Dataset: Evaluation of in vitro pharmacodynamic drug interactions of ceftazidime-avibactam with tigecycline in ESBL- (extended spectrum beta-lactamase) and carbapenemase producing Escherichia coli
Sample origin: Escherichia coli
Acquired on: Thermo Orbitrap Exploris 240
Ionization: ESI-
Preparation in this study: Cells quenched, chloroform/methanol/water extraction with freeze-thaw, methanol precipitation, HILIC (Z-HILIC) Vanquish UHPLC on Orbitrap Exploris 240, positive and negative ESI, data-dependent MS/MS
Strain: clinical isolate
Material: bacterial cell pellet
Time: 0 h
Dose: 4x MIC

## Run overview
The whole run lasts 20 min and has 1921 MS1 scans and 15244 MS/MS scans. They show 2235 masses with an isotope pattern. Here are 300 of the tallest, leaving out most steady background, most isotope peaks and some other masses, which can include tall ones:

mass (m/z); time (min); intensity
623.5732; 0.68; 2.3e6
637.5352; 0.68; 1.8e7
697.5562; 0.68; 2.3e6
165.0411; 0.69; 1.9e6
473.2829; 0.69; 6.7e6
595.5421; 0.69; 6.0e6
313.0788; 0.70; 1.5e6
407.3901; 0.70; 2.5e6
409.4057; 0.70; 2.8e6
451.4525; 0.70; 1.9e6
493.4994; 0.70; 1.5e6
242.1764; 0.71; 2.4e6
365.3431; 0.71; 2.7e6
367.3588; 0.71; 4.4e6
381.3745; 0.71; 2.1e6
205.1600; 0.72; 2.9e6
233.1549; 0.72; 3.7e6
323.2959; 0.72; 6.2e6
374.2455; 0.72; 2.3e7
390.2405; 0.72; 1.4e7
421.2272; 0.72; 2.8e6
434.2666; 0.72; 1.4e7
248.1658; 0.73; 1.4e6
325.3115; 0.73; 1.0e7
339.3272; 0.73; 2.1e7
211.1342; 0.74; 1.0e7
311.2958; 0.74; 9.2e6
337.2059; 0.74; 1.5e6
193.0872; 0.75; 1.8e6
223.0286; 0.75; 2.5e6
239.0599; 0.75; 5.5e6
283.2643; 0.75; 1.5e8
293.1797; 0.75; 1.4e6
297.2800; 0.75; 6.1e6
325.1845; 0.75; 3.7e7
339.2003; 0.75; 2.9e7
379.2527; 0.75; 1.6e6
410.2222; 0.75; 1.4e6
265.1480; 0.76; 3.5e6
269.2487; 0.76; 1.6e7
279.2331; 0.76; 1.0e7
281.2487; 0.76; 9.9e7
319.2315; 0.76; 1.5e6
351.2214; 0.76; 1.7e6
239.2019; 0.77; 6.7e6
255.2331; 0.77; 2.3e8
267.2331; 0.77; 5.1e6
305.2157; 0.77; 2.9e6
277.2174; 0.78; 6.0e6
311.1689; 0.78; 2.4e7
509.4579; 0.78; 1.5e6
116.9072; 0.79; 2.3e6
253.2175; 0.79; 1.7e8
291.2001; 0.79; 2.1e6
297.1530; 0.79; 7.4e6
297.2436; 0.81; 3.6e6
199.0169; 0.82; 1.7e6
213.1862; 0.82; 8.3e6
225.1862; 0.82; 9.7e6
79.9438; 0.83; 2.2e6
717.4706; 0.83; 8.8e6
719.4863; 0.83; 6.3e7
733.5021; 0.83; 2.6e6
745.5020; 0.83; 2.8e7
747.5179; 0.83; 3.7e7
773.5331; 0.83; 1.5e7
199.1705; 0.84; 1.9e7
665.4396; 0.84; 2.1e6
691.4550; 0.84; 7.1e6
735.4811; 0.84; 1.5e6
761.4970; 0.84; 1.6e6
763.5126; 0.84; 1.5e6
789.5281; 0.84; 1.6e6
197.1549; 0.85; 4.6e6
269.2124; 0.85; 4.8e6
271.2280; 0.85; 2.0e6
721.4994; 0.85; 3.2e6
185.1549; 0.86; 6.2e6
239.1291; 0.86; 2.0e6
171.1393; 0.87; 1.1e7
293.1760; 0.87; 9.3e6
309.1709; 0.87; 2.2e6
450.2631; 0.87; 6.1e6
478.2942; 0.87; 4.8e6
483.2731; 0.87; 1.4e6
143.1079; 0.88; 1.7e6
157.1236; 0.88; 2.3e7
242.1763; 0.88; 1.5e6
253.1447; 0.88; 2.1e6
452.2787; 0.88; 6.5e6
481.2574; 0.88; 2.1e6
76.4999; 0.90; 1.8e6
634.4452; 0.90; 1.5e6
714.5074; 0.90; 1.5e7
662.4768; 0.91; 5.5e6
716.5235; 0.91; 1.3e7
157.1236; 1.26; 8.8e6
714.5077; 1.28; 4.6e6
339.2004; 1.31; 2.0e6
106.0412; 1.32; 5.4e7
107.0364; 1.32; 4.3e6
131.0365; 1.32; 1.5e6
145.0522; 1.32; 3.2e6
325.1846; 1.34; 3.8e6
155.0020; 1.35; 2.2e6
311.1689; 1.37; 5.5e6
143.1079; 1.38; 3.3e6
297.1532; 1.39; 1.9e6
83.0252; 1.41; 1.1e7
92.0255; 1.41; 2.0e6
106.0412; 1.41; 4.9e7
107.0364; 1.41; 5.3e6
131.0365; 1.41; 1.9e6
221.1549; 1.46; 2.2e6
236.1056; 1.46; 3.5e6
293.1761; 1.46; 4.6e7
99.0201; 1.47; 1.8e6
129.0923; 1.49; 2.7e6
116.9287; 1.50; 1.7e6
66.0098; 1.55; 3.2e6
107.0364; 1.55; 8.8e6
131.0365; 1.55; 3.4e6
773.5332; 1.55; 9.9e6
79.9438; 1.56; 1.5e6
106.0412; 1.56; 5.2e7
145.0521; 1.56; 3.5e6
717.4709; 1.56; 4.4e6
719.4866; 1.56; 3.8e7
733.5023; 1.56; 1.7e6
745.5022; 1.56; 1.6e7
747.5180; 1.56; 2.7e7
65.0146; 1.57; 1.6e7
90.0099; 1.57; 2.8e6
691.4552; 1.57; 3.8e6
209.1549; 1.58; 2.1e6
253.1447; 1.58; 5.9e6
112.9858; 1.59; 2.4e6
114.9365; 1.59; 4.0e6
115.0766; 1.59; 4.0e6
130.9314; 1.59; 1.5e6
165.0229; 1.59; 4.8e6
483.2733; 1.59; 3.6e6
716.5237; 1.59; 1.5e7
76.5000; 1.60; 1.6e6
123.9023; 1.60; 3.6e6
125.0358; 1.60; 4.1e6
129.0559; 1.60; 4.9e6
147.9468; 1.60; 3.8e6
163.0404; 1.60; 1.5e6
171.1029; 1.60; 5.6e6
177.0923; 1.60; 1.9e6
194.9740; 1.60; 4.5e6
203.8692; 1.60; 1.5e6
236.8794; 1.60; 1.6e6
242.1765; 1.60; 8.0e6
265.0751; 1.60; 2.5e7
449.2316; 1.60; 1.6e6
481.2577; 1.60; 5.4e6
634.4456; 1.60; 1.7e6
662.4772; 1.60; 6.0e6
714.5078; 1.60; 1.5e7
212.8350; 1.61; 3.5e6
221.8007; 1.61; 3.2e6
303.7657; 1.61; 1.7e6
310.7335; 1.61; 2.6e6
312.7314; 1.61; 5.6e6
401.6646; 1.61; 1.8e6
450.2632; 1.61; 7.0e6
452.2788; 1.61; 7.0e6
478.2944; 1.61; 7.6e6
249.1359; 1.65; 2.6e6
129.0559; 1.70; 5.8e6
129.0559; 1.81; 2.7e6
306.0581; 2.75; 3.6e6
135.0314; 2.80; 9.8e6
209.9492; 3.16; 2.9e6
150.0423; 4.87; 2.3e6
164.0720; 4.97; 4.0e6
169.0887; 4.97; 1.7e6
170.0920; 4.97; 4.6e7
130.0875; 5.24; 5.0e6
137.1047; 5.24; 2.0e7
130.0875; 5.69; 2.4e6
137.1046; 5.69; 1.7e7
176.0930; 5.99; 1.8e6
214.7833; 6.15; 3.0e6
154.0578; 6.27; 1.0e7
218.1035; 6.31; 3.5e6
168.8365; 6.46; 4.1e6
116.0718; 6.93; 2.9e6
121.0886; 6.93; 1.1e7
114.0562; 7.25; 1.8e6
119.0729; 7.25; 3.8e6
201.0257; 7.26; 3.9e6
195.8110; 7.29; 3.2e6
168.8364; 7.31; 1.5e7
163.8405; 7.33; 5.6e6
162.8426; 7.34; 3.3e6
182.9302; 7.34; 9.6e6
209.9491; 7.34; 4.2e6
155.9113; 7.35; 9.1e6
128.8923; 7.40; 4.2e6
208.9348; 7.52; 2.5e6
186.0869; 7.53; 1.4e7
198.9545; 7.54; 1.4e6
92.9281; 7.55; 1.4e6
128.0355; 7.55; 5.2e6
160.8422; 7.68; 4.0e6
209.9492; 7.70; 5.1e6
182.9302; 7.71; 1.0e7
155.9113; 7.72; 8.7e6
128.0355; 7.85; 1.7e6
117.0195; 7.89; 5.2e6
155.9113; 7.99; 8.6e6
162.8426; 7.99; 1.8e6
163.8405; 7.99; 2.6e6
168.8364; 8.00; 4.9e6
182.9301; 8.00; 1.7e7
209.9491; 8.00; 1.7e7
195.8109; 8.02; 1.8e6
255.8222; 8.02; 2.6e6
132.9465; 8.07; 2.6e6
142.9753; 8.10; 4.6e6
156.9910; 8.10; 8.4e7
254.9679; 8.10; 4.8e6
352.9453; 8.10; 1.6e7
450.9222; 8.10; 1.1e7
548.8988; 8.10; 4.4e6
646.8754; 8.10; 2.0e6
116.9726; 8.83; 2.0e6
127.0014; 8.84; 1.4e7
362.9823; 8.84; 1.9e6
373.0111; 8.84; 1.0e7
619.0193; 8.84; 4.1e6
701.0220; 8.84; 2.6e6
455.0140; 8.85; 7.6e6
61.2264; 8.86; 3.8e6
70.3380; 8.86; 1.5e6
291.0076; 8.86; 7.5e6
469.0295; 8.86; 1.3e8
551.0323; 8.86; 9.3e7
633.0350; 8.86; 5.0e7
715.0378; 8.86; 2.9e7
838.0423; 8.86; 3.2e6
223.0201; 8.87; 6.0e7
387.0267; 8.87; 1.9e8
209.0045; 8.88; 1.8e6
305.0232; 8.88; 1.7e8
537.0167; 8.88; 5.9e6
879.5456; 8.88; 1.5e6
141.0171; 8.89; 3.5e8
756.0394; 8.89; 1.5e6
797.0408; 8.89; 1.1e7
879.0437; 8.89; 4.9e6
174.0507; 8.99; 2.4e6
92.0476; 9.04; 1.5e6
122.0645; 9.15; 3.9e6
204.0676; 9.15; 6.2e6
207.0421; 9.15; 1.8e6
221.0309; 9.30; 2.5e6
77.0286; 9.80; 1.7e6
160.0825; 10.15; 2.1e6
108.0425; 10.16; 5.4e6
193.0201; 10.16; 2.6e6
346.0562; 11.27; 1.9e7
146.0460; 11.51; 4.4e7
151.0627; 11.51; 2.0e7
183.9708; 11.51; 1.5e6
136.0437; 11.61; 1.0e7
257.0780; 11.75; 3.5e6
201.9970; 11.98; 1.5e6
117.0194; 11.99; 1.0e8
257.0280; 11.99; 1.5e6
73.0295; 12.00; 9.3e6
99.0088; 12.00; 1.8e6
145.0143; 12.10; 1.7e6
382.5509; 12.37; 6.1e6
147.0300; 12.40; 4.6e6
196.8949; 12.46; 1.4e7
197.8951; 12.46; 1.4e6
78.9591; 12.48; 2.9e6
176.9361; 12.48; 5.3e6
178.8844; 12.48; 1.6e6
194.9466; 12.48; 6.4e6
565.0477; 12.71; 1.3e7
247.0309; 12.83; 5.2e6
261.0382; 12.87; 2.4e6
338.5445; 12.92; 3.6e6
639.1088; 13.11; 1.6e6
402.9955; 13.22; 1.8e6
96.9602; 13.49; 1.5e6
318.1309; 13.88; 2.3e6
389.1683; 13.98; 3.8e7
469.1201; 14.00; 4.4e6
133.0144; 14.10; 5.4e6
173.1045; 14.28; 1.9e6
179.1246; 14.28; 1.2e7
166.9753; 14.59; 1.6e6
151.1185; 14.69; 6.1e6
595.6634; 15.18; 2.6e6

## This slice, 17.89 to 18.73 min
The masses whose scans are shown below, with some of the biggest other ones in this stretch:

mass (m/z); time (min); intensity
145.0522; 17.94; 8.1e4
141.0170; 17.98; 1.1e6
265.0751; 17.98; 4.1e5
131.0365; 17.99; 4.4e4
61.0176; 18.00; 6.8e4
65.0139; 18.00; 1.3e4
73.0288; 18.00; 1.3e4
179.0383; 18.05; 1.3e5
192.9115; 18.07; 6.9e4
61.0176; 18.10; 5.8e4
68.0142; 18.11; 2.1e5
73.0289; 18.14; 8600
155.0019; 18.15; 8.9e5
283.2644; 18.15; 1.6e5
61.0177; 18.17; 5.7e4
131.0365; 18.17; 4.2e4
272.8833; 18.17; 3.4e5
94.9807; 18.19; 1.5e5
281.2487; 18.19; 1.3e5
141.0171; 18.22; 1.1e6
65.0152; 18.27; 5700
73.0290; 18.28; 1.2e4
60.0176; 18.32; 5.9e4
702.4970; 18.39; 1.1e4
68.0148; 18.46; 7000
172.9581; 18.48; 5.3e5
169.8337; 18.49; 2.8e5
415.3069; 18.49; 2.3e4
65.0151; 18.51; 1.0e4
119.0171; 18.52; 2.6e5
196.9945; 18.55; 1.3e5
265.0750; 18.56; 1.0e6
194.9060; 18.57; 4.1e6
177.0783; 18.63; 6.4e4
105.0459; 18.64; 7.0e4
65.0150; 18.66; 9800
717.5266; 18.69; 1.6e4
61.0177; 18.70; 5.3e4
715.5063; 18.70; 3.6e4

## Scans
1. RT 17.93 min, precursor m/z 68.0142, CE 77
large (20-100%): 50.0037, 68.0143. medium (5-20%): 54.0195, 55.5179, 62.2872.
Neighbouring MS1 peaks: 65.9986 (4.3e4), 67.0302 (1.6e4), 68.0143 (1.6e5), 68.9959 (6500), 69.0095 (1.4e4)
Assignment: Ion C3H2NO-, likely [M-H]- of C3H3NO; structure open. This scan alone may not settle the call.
Peak assignments:
- 50.0037 C3N- loss of H2O
- 68.0143 C3H2NO- precursor

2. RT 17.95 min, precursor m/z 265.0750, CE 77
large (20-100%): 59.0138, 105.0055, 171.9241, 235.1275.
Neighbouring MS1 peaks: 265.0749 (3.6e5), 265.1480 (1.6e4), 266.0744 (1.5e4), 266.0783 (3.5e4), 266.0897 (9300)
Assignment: Ion C10H17O6S-, likely [M-H]- of C10H18O6S; structure open. This scan alone may not settle the call.
Peak assignments:
- 59.0138 C2H3O2-

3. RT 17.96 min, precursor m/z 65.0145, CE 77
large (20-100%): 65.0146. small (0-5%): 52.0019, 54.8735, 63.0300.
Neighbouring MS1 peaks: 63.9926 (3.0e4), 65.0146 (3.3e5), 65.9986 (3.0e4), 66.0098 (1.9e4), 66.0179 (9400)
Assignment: Ion formula C3HN2-; adduct and structure open. This scan alone may not settle the call.

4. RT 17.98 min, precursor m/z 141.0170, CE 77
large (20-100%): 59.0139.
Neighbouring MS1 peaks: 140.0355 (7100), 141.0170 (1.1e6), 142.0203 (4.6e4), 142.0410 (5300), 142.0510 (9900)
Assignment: Best ion formula, uncertain: C4H6NaO4-. Another ion of the same compound would help confirm this.
Peak assignments:
- 59.0139 C2H3O2- loss of C2H3NaO2

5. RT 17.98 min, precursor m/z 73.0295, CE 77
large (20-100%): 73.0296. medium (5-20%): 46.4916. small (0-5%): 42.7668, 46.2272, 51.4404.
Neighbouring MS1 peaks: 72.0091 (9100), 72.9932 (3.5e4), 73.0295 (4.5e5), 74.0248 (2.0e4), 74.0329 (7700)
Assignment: Best ion formula, uncertain: C3H5O2-. This scan alone may not settle the call.

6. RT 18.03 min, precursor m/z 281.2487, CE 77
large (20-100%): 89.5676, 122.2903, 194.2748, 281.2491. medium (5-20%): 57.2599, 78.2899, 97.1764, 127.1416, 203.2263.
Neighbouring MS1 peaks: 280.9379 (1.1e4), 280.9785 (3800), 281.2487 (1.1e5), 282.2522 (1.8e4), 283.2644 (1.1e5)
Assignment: Ion formula C18H33O2-; adduct and structure open. This scan alone may not settle the call. Some main peaks are unassigned, so the spectrum may be mixed.

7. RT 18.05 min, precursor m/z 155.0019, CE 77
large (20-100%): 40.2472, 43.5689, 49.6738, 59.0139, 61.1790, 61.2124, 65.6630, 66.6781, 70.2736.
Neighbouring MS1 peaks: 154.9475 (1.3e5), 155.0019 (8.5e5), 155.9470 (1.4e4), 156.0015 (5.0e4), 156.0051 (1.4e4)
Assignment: Best ion formula, uncertain: C3H7O5S-. This scan alone may not settle the call.

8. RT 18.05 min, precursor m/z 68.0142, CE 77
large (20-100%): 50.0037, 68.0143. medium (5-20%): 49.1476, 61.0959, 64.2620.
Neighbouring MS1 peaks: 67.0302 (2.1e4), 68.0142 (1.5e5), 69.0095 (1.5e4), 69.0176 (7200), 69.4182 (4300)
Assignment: Ion C3H2NO-, likely [M-H]- of C3H3NO; structure open. This scan alone may not settle the call.
Peak assignments:
- 50.0037 C3N- loss of H2O
- 68.0143 C3H2NO- precursor

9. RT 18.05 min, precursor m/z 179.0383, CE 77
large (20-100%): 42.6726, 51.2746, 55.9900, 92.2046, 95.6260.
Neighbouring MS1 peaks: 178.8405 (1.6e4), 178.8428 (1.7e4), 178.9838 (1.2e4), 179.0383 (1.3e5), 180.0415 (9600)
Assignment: Best ion formula, uncertain: C6H11O4S-. This scan alone may not settle the call. Some main peaks are unassigned, so the spectrum may be mixed.

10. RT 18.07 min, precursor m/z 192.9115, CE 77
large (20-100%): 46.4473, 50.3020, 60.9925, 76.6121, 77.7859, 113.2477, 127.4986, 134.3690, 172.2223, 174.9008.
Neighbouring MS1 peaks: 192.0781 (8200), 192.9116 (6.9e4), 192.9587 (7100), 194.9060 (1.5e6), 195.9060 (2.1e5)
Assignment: Reads as inorganic or metal-containing ion. This scan alone may not settle the call.

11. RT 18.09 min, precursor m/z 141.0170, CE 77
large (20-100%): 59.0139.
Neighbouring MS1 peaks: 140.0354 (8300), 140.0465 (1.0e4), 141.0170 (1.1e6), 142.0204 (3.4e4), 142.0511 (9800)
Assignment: Best ion formula, uncertain: C4H6NaO4-. Another ion of the same compound would help confirm this.
Peak assignments:
- 59.0139 C2H3O2- loss of C2H3NaO2

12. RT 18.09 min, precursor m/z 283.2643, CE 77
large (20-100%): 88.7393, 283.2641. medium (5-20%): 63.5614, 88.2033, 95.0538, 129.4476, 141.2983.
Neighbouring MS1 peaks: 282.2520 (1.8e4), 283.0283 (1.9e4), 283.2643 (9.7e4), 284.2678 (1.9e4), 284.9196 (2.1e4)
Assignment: Ion formula C18H35O2-; adduct and structure open. This scan alone may not settle the call. Some main peaks are unassigned, so the spectrum may be mixed.

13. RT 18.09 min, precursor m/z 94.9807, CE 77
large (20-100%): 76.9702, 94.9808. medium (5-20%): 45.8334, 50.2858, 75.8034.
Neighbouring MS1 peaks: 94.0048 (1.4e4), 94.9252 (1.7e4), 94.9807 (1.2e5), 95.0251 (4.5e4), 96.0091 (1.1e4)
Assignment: Ion formula CH3O3S-; adduct and structure open. This scan alone may not settle the call.
Peak assignments:
- 76.9702 CHO2S- loss of H2O
- 94.9808 CH3O3S- precursor
Candidates for CH4O3S [M-H]-, with the chance of each:
- 0.26 Methanesulfonic acid, CS(=O)(=O)O
- 0.04 C=S(=O)(O)O
- 0.70 other

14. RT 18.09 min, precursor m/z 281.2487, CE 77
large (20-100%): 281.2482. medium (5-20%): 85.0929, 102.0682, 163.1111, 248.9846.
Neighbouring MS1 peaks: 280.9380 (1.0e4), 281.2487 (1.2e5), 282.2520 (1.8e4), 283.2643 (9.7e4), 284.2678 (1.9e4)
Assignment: Best ion formula, uncertain: C18H33O2-.

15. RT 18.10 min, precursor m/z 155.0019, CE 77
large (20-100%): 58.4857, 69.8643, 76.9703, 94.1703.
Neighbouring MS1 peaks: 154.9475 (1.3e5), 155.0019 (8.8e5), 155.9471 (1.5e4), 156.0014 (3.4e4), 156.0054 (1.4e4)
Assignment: Ion formula C3H7O5S-; adduct and structure open. This scan alone may not settle the call.

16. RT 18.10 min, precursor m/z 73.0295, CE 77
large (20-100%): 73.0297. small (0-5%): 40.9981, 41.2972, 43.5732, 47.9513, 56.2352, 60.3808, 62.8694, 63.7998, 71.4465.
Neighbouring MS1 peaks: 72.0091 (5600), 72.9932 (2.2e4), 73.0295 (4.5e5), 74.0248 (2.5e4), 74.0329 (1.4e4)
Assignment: Ion formula C3H5O2-; adduct and structure open. This scan alone may not settle the call.

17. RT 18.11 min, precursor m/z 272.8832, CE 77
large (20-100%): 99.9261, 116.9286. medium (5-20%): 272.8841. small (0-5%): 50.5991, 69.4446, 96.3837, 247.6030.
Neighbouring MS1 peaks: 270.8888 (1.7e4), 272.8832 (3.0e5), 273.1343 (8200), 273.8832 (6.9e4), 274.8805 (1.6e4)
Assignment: Reads as inorganic or metal-containing ion. This scan alone may not settle the call.

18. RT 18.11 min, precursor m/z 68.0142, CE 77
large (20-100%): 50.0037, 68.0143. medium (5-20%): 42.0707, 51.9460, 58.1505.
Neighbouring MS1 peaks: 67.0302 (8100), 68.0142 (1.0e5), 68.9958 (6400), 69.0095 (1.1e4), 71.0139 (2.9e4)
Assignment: Ion C3H2NO-, likely [M-H]- of C3H3NO; structure open.
Peak assignments:
- 50.0037 C3N- loss of H2O
- 68.0143 C3H2NO- precursor
Candidates for C3H3NO [M-H]-, with the chance of each:
- 0.07 2-aminocycloprop-2-en-1-one, Nc1cc1=O
- 0.06 Propiolamide, C#CC(N)=O
- 0.04 2-hydroxyprop-2-enenitrile, C=C(O)C#N
- 0.83 other

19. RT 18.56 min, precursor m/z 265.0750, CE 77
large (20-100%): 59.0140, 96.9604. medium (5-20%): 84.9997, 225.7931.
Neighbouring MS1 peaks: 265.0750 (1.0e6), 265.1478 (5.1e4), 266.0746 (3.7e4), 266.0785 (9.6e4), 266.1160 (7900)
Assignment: Best ion formula, uncertain: C10H17O6S-.
Peak assignments:
- 59.0140 C2H3O2-
- 96.9604 HO4S- loss of C10H16O2

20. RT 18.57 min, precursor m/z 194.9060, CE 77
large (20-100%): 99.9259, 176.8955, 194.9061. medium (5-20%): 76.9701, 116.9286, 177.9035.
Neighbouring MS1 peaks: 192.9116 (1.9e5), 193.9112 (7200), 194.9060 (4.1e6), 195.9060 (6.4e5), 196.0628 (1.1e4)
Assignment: Reads as inorganic or metal-containing ion.

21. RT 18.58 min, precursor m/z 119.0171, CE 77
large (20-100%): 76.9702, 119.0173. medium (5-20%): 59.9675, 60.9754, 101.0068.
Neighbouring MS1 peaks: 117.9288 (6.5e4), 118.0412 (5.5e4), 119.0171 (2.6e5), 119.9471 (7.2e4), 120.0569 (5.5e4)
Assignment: Best ion formula, uncertain: C4H7O2S-.
Peak assignments:
- 60.9754 CHOS- loss of C3H6O
- 76.9702 CHO2S- loss of C3H6
- 101.0068 C4H5OS- loss of H2O
- 119.0173 C4H7O2S- precursor

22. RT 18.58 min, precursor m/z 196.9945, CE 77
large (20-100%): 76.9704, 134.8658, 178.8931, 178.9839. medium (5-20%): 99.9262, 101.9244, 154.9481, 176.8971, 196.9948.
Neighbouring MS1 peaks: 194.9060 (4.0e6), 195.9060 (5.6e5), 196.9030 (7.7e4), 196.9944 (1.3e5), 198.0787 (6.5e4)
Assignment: Reads as inorganic or metal-containing ion. The spectrum may be mixed.

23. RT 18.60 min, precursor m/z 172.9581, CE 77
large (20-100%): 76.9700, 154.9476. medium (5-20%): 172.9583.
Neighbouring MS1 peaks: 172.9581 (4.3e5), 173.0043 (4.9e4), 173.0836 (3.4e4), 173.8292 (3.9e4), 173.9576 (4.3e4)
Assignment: Best ion formula, uncertain: C2H5O5S2-. This scan alone may not settle the call.
Peak assignments:
- 76.9700 CHO2S- loss of CH4O3S
- 154.9476 C2H3O4S2- loss of H2O
- 172.9583 C2H5O5S2- precursor

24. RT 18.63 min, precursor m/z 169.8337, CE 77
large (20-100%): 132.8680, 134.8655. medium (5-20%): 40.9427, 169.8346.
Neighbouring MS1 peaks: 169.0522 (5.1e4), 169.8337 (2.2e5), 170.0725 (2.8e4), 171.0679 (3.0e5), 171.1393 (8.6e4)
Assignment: Reads as inorganic or metal-containing ion. This scan alone may not settle the call.

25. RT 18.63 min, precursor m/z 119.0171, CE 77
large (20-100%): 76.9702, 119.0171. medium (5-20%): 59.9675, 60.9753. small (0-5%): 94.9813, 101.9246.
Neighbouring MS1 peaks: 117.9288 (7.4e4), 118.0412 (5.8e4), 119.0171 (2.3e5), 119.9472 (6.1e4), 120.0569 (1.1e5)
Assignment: Best ion formula, uncertain: C4H7O2S-.
Peak assignments:
- 60.9753 CHOS- loss of C3H6O
- 76.9702 CHO2S- loss of C3H6
- 119.0171 C4H7O2S- precursor

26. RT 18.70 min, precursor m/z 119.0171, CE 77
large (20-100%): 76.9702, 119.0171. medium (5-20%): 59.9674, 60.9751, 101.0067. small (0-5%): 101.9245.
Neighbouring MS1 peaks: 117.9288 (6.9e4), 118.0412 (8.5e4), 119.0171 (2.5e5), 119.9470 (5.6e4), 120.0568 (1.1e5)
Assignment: Best ion formula, uncertain: C4H7O2S-. Likely class: Sulfonyls.
Peak assignments:
- 60.9751 CHOS- loss of C3H6O
- 76.9702 CHO2S- loss of C3H6
- 101.0067 C4H5OS- loss of H2O
- 119.0171 C4H7O2S- precursor

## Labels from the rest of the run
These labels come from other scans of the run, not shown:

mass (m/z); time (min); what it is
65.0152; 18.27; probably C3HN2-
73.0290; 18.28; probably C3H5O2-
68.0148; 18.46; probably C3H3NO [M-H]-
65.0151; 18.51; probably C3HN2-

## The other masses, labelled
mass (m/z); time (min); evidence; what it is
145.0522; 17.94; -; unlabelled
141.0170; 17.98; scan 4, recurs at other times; tentatively C4H6NaO4- (perhaps background, or a peak's tail)
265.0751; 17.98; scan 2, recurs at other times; probably C10H18O6S [M-H]- (perhaps background, or a peak's tail)
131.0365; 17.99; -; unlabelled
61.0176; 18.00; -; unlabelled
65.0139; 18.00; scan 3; probably C3HN2-
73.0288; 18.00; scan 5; tentatively C3H5O2-
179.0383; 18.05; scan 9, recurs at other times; tentatively C6H11O4S- (the spectrum may be mixed) (perhaps background, or a peak's tail)
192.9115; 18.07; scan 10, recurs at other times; probably an inorganic or metal-containing ion (perhaps background, or a peak's tail)
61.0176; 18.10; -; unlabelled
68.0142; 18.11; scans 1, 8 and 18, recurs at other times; probably C3H3NO [M-H]- (perhaps background, or a peak's tail)
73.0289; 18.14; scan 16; probably C3H5O2-
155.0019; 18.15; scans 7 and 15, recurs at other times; tentatively C3H7O5S- (perhaps background, or a peak's tail)
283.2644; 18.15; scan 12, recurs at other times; probably C18H35O2- (the spectrum may be mixed) (perhaps background, or a peak's tail)
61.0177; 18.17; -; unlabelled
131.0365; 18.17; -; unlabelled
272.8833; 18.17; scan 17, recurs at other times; probably an inorganic or metal-containing ion (perhaps background, or a peak's tail)
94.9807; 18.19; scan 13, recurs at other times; probably CH3O3S- (perhaps background, or a peak's tail)
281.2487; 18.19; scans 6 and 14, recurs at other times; probably C18H33O2- (the spectrum may be mixed) (perhaps background, or a peak's tail)
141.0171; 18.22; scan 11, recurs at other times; tentatively C4H6NaO4- (perhaps background, or a peak's tail)
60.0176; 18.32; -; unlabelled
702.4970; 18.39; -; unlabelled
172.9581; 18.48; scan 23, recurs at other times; tentatively C2H5O5S2- (perhaps background, or a peak's tail)
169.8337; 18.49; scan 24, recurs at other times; probably an inorganic or metal-containing ion (perhaps background, or a peak's tail)
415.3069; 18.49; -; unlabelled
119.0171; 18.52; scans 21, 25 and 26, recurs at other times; tentatively C4H7O2S- (perhaps background, or a peak's tail)
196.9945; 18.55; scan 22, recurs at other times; probably an inorganic or metal-containing ion (perhaps background, or a peak's tail)
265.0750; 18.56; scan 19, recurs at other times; tentatively C10H17O6S- (perhaps background, or a peak's tail)
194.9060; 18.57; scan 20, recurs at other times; probably an inorganic or metal-containing ion (perhaps background, or a peak's tail)
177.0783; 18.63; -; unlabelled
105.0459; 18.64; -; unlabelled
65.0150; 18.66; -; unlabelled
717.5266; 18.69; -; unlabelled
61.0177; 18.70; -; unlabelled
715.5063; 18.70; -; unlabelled